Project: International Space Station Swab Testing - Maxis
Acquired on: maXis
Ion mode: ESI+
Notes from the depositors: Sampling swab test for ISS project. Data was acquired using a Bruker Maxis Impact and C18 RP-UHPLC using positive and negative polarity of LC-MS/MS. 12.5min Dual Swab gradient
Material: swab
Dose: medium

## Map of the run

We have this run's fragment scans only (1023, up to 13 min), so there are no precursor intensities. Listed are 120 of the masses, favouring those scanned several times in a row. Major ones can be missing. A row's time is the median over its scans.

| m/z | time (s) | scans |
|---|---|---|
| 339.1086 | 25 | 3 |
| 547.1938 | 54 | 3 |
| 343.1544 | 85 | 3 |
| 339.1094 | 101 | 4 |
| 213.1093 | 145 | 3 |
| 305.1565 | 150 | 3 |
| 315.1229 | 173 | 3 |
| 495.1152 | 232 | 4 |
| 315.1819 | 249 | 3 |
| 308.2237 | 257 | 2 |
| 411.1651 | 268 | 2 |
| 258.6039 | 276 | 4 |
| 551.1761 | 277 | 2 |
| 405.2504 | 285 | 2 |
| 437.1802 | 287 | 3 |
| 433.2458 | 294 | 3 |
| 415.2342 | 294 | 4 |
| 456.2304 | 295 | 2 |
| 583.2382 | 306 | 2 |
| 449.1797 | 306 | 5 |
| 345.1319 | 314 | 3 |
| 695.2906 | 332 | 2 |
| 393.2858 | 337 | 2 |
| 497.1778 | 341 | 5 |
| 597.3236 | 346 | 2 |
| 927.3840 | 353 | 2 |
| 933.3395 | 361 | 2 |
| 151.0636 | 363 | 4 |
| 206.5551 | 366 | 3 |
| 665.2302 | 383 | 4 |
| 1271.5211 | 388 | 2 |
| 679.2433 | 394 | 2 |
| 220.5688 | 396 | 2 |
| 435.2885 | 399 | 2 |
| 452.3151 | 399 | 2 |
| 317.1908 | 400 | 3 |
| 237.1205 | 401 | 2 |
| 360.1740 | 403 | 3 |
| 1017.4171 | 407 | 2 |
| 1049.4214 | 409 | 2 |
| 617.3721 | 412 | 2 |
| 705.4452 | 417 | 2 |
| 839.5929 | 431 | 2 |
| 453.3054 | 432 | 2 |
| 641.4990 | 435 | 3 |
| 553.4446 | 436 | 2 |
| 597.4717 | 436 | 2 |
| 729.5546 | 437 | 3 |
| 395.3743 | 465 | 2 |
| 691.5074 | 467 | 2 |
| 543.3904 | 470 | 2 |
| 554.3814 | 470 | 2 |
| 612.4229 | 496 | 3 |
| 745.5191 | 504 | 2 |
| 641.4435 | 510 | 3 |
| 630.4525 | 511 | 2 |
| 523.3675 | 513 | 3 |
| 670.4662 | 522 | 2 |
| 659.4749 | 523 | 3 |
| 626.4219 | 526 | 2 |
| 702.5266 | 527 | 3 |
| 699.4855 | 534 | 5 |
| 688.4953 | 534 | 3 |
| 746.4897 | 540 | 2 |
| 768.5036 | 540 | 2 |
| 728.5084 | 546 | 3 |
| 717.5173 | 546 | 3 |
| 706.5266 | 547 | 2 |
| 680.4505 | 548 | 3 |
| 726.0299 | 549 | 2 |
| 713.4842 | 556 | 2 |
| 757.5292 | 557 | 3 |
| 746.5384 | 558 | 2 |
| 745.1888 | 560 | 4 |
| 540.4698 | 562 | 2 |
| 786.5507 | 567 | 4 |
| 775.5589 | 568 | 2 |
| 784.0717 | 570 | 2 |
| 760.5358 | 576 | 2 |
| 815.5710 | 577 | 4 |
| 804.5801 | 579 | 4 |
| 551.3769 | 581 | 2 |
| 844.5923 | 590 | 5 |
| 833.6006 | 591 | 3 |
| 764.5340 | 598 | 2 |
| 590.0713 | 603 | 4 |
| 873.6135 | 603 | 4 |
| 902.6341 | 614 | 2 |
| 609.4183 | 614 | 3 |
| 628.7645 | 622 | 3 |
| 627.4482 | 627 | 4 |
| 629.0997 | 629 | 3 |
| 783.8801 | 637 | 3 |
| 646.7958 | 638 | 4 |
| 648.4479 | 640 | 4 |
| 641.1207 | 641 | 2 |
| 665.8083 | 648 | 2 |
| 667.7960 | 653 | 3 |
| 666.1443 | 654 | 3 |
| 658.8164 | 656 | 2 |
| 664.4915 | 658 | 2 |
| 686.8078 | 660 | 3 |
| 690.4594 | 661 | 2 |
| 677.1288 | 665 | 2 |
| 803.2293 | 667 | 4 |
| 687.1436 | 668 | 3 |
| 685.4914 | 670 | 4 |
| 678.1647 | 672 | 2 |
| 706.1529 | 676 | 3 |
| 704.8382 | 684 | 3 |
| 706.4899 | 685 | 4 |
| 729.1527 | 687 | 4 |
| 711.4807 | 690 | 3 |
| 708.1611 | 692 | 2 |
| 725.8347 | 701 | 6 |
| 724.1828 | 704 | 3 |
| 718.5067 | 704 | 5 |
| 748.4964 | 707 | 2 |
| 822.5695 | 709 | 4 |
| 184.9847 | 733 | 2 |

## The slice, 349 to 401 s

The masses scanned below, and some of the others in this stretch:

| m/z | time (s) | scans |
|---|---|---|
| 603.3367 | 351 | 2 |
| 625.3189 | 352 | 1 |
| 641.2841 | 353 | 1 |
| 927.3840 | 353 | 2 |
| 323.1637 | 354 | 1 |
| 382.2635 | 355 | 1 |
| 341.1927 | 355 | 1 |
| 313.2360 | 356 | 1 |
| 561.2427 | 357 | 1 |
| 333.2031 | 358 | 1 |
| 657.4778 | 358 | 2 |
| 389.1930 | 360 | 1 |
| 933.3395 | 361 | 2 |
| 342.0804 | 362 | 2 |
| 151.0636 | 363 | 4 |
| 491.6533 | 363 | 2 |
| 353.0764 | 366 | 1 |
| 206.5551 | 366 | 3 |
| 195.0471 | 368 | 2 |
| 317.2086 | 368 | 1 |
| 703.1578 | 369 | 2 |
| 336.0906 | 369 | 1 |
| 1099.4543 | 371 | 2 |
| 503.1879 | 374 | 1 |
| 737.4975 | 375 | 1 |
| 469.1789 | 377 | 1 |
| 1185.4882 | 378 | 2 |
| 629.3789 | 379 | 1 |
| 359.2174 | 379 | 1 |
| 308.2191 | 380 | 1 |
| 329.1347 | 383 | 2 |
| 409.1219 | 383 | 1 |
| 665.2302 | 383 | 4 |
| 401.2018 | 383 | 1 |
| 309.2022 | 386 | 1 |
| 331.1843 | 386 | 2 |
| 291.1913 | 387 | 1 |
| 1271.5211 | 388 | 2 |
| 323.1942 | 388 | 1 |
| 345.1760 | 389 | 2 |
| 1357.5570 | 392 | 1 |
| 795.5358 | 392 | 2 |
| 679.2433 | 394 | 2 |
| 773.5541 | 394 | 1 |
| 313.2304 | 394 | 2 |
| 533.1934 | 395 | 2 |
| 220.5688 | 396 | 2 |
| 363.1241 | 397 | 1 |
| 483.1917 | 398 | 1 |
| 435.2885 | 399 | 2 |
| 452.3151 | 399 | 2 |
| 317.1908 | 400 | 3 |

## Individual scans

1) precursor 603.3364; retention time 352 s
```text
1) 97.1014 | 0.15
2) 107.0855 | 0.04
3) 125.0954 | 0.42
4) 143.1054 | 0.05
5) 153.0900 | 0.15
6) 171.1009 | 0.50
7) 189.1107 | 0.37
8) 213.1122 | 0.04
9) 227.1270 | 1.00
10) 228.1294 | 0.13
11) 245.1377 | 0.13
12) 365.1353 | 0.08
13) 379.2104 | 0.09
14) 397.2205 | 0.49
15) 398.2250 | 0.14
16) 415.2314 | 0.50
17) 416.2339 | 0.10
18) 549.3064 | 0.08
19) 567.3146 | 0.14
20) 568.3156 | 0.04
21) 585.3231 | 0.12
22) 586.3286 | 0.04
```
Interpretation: Tentative composition C30H51O12+.
Annotated peaks: m/z 585.3231 C30H49O11+ loss of H2O; m/z 567.3146 C30H47O10+ loss of 2 H2O; m/z 549.3064 C30H45O9+ loss of 3 H2O; m/z 415.2314 C21H35O8+ loss of C9H16O4; m/z 397.2205 C21H33O7+; m/z 379.2104 C21H31O6+; m/z 245.1377 C12H21O5+; m/z 227.1270 C12H19O4+; m/z 213.1122 C11H17O4+; m/z 189.1107 C9H17O4+; m/z 171.1009 C9H15O3+; m/z 153.0900 C9H13O2+; m/z 143.1054 C8H15O2+; m/z 125.0954 C8H13O+; m/z 107.0855 C8H11+; m/z 97.1014 C7H13+

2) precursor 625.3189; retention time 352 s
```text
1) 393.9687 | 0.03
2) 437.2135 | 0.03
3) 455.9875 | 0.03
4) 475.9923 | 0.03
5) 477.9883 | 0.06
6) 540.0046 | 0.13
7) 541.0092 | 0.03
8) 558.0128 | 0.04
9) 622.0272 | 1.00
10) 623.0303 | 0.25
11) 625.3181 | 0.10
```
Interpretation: Tentative composition C30H50NaO12+. This ion alone may not settle the call. Much of the strong signal is not assigned to this ion.

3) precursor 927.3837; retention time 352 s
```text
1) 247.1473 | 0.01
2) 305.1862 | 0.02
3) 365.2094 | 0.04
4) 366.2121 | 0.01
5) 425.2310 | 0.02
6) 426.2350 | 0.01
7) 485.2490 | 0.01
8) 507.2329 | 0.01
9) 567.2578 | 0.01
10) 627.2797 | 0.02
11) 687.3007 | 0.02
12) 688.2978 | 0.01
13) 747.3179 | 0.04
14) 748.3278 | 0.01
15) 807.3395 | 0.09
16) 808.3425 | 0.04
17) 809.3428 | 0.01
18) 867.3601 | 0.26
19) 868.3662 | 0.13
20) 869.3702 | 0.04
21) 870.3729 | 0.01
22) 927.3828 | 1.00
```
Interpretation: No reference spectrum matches. Formula: undetermined. Neutral losses: C2H4O2 to 867.3601, C6H12O6 to 747.3179.

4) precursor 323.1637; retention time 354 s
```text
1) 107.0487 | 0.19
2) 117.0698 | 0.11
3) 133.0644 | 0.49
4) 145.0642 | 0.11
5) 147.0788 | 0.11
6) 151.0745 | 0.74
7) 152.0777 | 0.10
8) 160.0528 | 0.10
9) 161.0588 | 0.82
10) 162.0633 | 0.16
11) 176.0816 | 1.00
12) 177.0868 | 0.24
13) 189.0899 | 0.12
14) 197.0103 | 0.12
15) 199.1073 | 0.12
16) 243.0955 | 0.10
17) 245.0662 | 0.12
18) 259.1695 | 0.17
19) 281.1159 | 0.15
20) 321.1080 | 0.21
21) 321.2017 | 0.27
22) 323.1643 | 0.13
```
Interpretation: The ion is C21H23O3+. Estimated probability 0.94.
Annotated peaks: m/z 323.1643 C21H23O3+ precursor; m/z 281.1159 C18H17O3+ loss of C3H6; m/z 189.0899 C12H13O2+ loss of C9H10O; m/z 161.0588 C10H9O2+ loss of C11H14O; m/z 151.0745 C9H11O2+ loss of C12H12O; m/z 145.0642 C10H9O+ loss of C11H14O2; m/z 133.0644 C9H9O+ loss of C12H14O2; m/z 117.0698 C9H9+; m/z 107.0487 C7H7O+

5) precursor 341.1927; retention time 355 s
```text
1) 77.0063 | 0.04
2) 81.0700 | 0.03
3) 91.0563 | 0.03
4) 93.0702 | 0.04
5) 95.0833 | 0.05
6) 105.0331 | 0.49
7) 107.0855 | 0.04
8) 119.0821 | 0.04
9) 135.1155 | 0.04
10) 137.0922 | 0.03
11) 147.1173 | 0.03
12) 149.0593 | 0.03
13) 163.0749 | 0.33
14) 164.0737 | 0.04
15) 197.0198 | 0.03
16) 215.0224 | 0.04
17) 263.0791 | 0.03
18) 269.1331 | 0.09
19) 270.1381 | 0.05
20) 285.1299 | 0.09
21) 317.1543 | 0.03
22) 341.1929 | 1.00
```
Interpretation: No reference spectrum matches. Formula: undetermined. Neutral losses: C4H8 to 285.1299.

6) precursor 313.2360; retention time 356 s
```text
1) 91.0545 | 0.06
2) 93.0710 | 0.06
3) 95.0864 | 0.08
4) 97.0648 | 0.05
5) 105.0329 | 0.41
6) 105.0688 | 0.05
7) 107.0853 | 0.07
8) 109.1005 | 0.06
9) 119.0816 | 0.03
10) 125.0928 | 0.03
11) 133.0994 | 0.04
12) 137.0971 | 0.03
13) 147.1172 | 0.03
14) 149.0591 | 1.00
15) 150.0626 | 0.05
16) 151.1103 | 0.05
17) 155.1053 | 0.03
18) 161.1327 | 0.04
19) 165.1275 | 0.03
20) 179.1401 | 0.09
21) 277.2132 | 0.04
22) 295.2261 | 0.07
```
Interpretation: The ion is C18H33O4+. A better scan would help confirm this. Estimated probability 0.95.
Annotated peaks: m/z 295.2261 C18H31O3+ loss of H2O; m/z 151.1103 C10H15O+ loss of C8H18O3; m/z 149.0591 C9H9O2+; m/z 109.1005 C8H13+; m/z 107.0853 C8H11+; m/z 105.0688 C8H9+; m/z 105.0329 C7H5O+; m/z 97.0648 C6H9O+; m/z 95.0864 C7H11+; m/z 93.0710 C7H9+; m/z 91.0545 C7H7+

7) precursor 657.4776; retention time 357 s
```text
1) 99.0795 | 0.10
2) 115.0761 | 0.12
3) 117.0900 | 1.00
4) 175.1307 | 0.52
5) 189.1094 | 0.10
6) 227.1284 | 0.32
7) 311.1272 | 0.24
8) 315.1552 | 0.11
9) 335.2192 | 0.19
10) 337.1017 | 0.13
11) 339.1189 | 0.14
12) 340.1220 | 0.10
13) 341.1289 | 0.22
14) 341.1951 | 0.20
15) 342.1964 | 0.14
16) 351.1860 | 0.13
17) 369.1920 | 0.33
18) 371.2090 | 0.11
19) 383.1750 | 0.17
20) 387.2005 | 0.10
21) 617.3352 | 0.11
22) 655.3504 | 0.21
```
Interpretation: Tentative composition C33H69O12+. A better scan would help confirm this.

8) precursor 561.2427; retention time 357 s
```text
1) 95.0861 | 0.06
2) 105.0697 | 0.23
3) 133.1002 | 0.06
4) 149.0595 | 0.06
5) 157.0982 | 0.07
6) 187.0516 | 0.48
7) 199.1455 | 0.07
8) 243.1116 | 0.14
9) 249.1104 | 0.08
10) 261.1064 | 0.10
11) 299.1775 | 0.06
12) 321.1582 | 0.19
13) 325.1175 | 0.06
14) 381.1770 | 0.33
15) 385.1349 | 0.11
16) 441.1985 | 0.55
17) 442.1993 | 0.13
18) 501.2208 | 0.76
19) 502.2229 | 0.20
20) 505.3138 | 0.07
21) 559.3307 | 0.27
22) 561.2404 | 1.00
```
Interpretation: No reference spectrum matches. Formula: undetermined. Neutral losses: C2H4O2 to 501.2208, C6H12O6 to 381.1770.

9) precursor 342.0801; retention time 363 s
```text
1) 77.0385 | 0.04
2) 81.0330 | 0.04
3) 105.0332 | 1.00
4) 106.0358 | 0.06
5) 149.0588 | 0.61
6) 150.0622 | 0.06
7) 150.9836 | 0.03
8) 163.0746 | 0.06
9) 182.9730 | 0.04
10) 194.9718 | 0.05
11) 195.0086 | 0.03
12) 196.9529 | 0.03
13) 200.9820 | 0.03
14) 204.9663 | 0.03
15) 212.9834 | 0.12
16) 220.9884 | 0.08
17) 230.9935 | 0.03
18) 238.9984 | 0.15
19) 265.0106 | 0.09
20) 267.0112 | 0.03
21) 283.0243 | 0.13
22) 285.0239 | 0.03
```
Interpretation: Probably not a sample metabolite as such: calcium adduct ion, CaC17H19N2OCl+. Estimated probability 0.55.

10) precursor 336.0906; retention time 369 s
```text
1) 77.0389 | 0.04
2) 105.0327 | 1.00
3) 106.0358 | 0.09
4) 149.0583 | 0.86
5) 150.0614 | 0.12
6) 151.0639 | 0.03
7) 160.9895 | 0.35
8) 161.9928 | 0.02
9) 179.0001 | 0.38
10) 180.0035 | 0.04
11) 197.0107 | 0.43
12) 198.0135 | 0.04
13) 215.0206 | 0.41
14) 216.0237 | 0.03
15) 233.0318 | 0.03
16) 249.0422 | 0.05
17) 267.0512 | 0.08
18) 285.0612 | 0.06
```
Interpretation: Probably not a sample metabolite as such: calcium adduct ion, CaC11H22NO8+. Estimated probability 0.53.

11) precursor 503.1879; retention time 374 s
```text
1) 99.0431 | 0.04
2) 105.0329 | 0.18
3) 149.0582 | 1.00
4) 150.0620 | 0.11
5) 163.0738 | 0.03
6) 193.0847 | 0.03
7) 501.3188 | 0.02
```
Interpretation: The ion is C26H31O10+. A better scan would help confirm this. Much of the strong signal is not assigned to this ion.

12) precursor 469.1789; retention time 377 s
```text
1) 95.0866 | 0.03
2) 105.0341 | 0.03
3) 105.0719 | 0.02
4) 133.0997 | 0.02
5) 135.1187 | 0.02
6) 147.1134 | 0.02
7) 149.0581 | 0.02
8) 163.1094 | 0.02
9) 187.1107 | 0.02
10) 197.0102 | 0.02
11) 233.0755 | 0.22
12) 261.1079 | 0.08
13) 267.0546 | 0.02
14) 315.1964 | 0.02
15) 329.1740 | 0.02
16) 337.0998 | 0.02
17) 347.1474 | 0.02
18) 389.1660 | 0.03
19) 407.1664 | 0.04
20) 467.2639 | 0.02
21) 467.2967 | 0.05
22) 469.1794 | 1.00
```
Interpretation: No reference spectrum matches. Tentative formulas, best first: C25H29N2O5S+, score 0.09. Fragments with one fitting formula: 135.1187 C10H15+, 95.0866 C7H11+.

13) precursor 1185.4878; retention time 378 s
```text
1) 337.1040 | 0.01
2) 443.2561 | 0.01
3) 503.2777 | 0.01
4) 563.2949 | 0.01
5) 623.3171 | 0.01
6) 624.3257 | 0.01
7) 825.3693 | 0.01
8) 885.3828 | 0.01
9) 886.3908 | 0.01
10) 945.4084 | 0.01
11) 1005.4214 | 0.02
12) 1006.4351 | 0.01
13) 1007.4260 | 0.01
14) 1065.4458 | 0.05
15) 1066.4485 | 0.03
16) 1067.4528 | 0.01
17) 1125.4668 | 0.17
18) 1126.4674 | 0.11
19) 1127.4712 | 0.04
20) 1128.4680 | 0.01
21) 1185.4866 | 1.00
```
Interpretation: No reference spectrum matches. Formula: undetermined. Neutral losses: C2H4O2 to 1125.4668, C6H12O6 to 1005.4214.

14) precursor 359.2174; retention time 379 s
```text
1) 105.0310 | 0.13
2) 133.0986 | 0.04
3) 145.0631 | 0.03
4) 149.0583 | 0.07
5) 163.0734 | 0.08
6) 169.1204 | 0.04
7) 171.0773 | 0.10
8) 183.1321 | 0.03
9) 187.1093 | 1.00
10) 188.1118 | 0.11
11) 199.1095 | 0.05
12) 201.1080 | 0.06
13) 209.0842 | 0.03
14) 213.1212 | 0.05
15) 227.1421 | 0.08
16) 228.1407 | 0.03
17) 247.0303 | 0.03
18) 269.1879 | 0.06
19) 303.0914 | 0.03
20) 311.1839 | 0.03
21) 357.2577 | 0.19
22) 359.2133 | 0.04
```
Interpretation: Tentative composition C22H31O4+. A better scan would help confirm this. Much of the strong signal is not assigned to this ion.

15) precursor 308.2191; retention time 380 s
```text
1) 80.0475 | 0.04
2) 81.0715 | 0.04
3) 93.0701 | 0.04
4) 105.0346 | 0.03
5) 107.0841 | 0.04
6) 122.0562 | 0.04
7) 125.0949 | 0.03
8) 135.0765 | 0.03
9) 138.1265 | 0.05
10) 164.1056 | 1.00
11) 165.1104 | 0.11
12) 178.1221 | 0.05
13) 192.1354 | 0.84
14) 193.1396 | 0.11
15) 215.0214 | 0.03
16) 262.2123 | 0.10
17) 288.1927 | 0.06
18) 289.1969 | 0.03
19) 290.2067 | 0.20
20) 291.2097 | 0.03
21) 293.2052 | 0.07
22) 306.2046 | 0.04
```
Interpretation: Tentative composition C18H30NO3+. A better scan would help confirm this.

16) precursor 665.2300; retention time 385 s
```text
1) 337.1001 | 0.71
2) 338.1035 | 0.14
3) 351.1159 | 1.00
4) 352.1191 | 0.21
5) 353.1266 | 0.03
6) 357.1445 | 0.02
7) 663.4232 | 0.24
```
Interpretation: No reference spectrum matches. Tentative formulas, best first: C28H41O18+, score 0.35.

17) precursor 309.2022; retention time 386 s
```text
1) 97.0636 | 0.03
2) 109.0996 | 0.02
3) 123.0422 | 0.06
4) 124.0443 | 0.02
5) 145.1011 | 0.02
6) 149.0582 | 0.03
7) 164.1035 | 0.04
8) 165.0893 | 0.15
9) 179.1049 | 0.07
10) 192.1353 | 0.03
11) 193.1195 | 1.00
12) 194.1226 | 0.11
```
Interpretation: Tentative composition C18H29O4+. A better scan would help confirm this. Much of the strong signal is not assigned to this ion.

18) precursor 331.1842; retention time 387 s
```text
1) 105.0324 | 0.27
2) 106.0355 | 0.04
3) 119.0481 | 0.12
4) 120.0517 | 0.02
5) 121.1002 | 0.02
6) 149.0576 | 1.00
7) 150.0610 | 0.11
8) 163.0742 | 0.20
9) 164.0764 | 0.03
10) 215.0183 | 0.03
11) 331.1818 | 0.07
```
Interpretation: Tentative composition C18H28NaO4+. This ion alone may not settle the call. Estimated probability 0.73.
Annotated peaks: m/z 149.0576 C7H10NaO2+ loss of C11H18O2

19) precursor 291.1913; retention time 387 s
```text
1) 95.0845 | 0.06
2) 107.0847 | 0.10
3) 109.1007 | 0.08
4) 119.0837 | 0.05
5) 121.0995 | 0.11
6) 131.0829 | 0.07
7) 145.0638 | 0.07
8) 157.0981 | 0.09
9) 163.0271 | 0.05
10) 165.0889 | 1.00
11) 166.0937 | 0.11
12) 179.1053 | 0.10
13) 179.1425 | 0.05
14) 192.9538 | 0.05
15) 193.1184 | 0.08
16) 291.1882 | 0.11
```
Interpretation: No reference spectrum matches. Tentative formulas, best first: C13H27N2O5+, score 0.62. Top candidate: [M+H]+ of C13H26N2O5. Assuming C13H27N2O5+: assigned product ions: 193.1184 C7H17N2O4+, 179.1425 C12H19O+, 165.0889 C5H13N2O4+, 157.0981 C7H13N2O2+, 145.0638 C10H9O+, 131.0829 C5H11N2O2+, 119.0837 C4H11N2O2+, 109.1007 C8H13+, 107.0847 C8H11+, 95.0845 C7H11+.

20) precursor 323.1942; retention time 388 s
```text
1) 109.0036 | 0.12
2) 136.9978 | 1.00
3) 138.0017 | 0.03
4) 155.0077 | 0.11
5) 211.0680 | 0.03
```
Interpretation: Tentative composition C15H32O5P+. A better scan would help confirm this. Much of the strong signal is not assigned to this ion.

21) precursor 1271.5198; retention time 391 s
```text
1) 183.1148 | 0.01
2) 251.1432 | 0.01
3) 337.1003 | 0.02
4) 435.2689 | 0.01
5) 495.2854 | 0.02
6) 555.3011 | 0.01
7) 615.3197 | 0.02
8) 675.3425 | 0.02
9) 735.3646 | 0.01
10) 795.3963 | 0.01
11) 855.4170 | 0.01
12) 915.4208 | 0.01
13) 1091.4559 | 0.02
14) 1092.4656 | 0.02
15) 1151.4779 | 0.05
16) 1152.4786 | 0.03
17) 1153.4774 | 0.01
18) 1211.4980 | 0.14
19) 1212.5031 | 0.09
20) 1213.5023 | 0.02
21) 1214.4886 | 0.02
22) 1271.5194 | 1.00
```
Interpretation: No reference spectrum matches. Formula: undetermined. Neutral losses: C2H4O2 to 1211.4980, C6H12O6 to 1091.4559.

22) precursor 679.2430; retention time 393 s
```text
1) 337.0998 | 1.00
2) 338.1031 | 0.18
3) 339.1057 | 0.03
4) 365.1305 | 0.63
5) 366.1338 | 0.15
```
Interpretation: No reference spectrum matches. Tentative formulas, best first: C29H43O18+, score 0.39.

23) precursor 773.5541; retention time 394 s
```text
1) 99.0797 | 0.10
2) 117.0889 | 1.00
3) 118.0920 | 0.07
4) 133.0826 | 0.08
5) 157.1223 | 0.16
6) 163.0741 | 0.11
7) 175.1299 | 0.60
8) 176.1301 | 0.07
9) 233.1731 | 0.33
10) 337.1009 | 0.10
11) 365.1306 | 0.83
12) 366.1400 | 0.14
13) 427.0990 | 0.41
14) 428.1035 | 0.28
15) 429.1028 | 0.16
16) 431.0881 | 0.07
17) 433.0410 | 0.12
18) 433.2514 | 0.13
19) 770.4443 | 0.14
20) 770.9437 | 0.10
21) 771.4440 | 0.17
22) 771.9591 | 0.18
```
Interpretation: Tentative composition C39H81O14+. A better scan would help confirm this. Much of the strong signal is not assigned to this ion.

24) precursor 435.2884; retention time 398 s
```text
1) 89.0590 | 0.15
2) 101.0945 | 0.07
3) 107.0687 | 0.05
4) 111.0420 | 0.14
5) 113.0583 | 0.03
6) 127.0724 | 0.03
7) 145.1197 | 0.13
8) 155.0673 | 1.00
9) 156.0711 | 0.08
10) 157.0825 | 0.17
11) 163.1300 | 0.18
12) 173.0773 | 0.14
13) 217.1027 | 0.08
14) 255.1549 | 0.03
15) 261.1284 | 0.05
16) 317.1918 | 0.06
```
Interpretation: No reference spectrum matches. Formula: undetermined. Fragments with one fitting formula: 107.0687 C4H11O3+, 89.0590 C4H9O2+.

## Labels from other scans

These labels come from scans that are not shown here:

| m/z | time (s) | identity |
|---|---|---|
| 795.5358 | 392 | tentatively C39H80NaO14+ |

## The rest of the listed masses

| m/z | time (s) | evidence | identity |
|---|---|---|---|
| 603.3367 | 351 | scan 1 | tentatively C30H51O12+ |
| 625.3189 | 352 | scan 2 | tentatively C30H50NaO12+ (the spectrum may be mixed) |
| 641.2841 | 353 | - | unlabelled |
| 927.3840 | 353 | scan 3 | unlabelled |
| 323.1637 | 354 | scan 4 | C21H23O3+ |
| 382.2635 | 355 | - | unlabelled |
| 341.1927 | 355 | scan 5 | unlabelled |
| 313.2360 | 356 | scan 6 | probably C18H33O4+ |
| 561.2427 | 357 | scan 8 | unlabelled |
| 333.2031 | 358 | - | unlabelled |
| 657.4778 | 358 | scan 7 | tentatively C33H69O12+ |
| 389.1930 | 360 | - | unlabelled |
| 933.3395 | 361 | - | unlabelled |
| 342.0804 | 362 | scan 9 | probably a calcium adduct ion |
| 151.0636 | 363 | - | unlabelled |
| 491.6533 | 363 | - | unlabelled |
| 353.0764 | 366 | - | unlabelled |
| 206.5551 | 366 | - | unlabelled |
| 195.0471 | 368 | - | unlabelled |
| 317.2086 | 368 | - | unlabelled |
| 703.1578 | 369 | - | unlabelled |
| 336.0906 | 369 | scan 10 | probably a calcium adduct ion |
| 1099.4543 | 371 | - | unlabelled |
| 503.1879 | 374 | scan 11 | probably C26H31O10+ (the spectrum may be mixed) |
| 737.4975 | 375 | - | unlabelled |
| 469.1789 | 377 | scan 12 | unlabelled |
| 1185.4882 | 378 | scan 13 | unlabelled |
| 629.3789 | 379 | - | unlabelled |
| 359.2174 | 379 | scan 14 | tentatively C22H31O4+ (the spectrum may be mixed) |
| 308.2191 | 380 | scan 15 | tentatively C18H30NO3+ |
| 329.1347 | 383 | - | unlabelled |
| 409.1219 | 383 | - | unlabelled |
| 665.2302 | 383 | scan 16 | unlabelled |
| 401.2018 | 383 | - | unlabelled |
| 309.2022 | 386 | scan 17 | tentatively C18H29O4+ (the spectrum may be mixed) |
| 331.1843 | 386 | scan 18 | tentatively C18H28NaO4+ |
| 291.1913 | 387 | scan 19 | unlabelled |
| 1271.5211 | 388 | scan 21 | unlabelled |
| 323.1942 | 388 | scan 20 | tentatively C15H32O5P+ (the spectrum may be mixed) |
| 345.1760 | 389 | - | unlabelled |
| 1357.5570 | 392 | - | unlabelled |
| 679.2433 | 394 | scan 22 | unlabelled |
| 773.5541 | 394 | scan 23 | tentatively C39H81O14+ (the spectrum may be mixed) |
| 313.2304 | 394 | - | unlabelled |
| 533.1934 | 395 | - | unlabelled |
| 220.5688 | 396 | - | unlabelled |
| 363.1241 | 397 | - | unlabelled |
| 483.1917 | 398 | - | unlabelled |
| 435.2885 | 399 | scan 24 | unlabelled |
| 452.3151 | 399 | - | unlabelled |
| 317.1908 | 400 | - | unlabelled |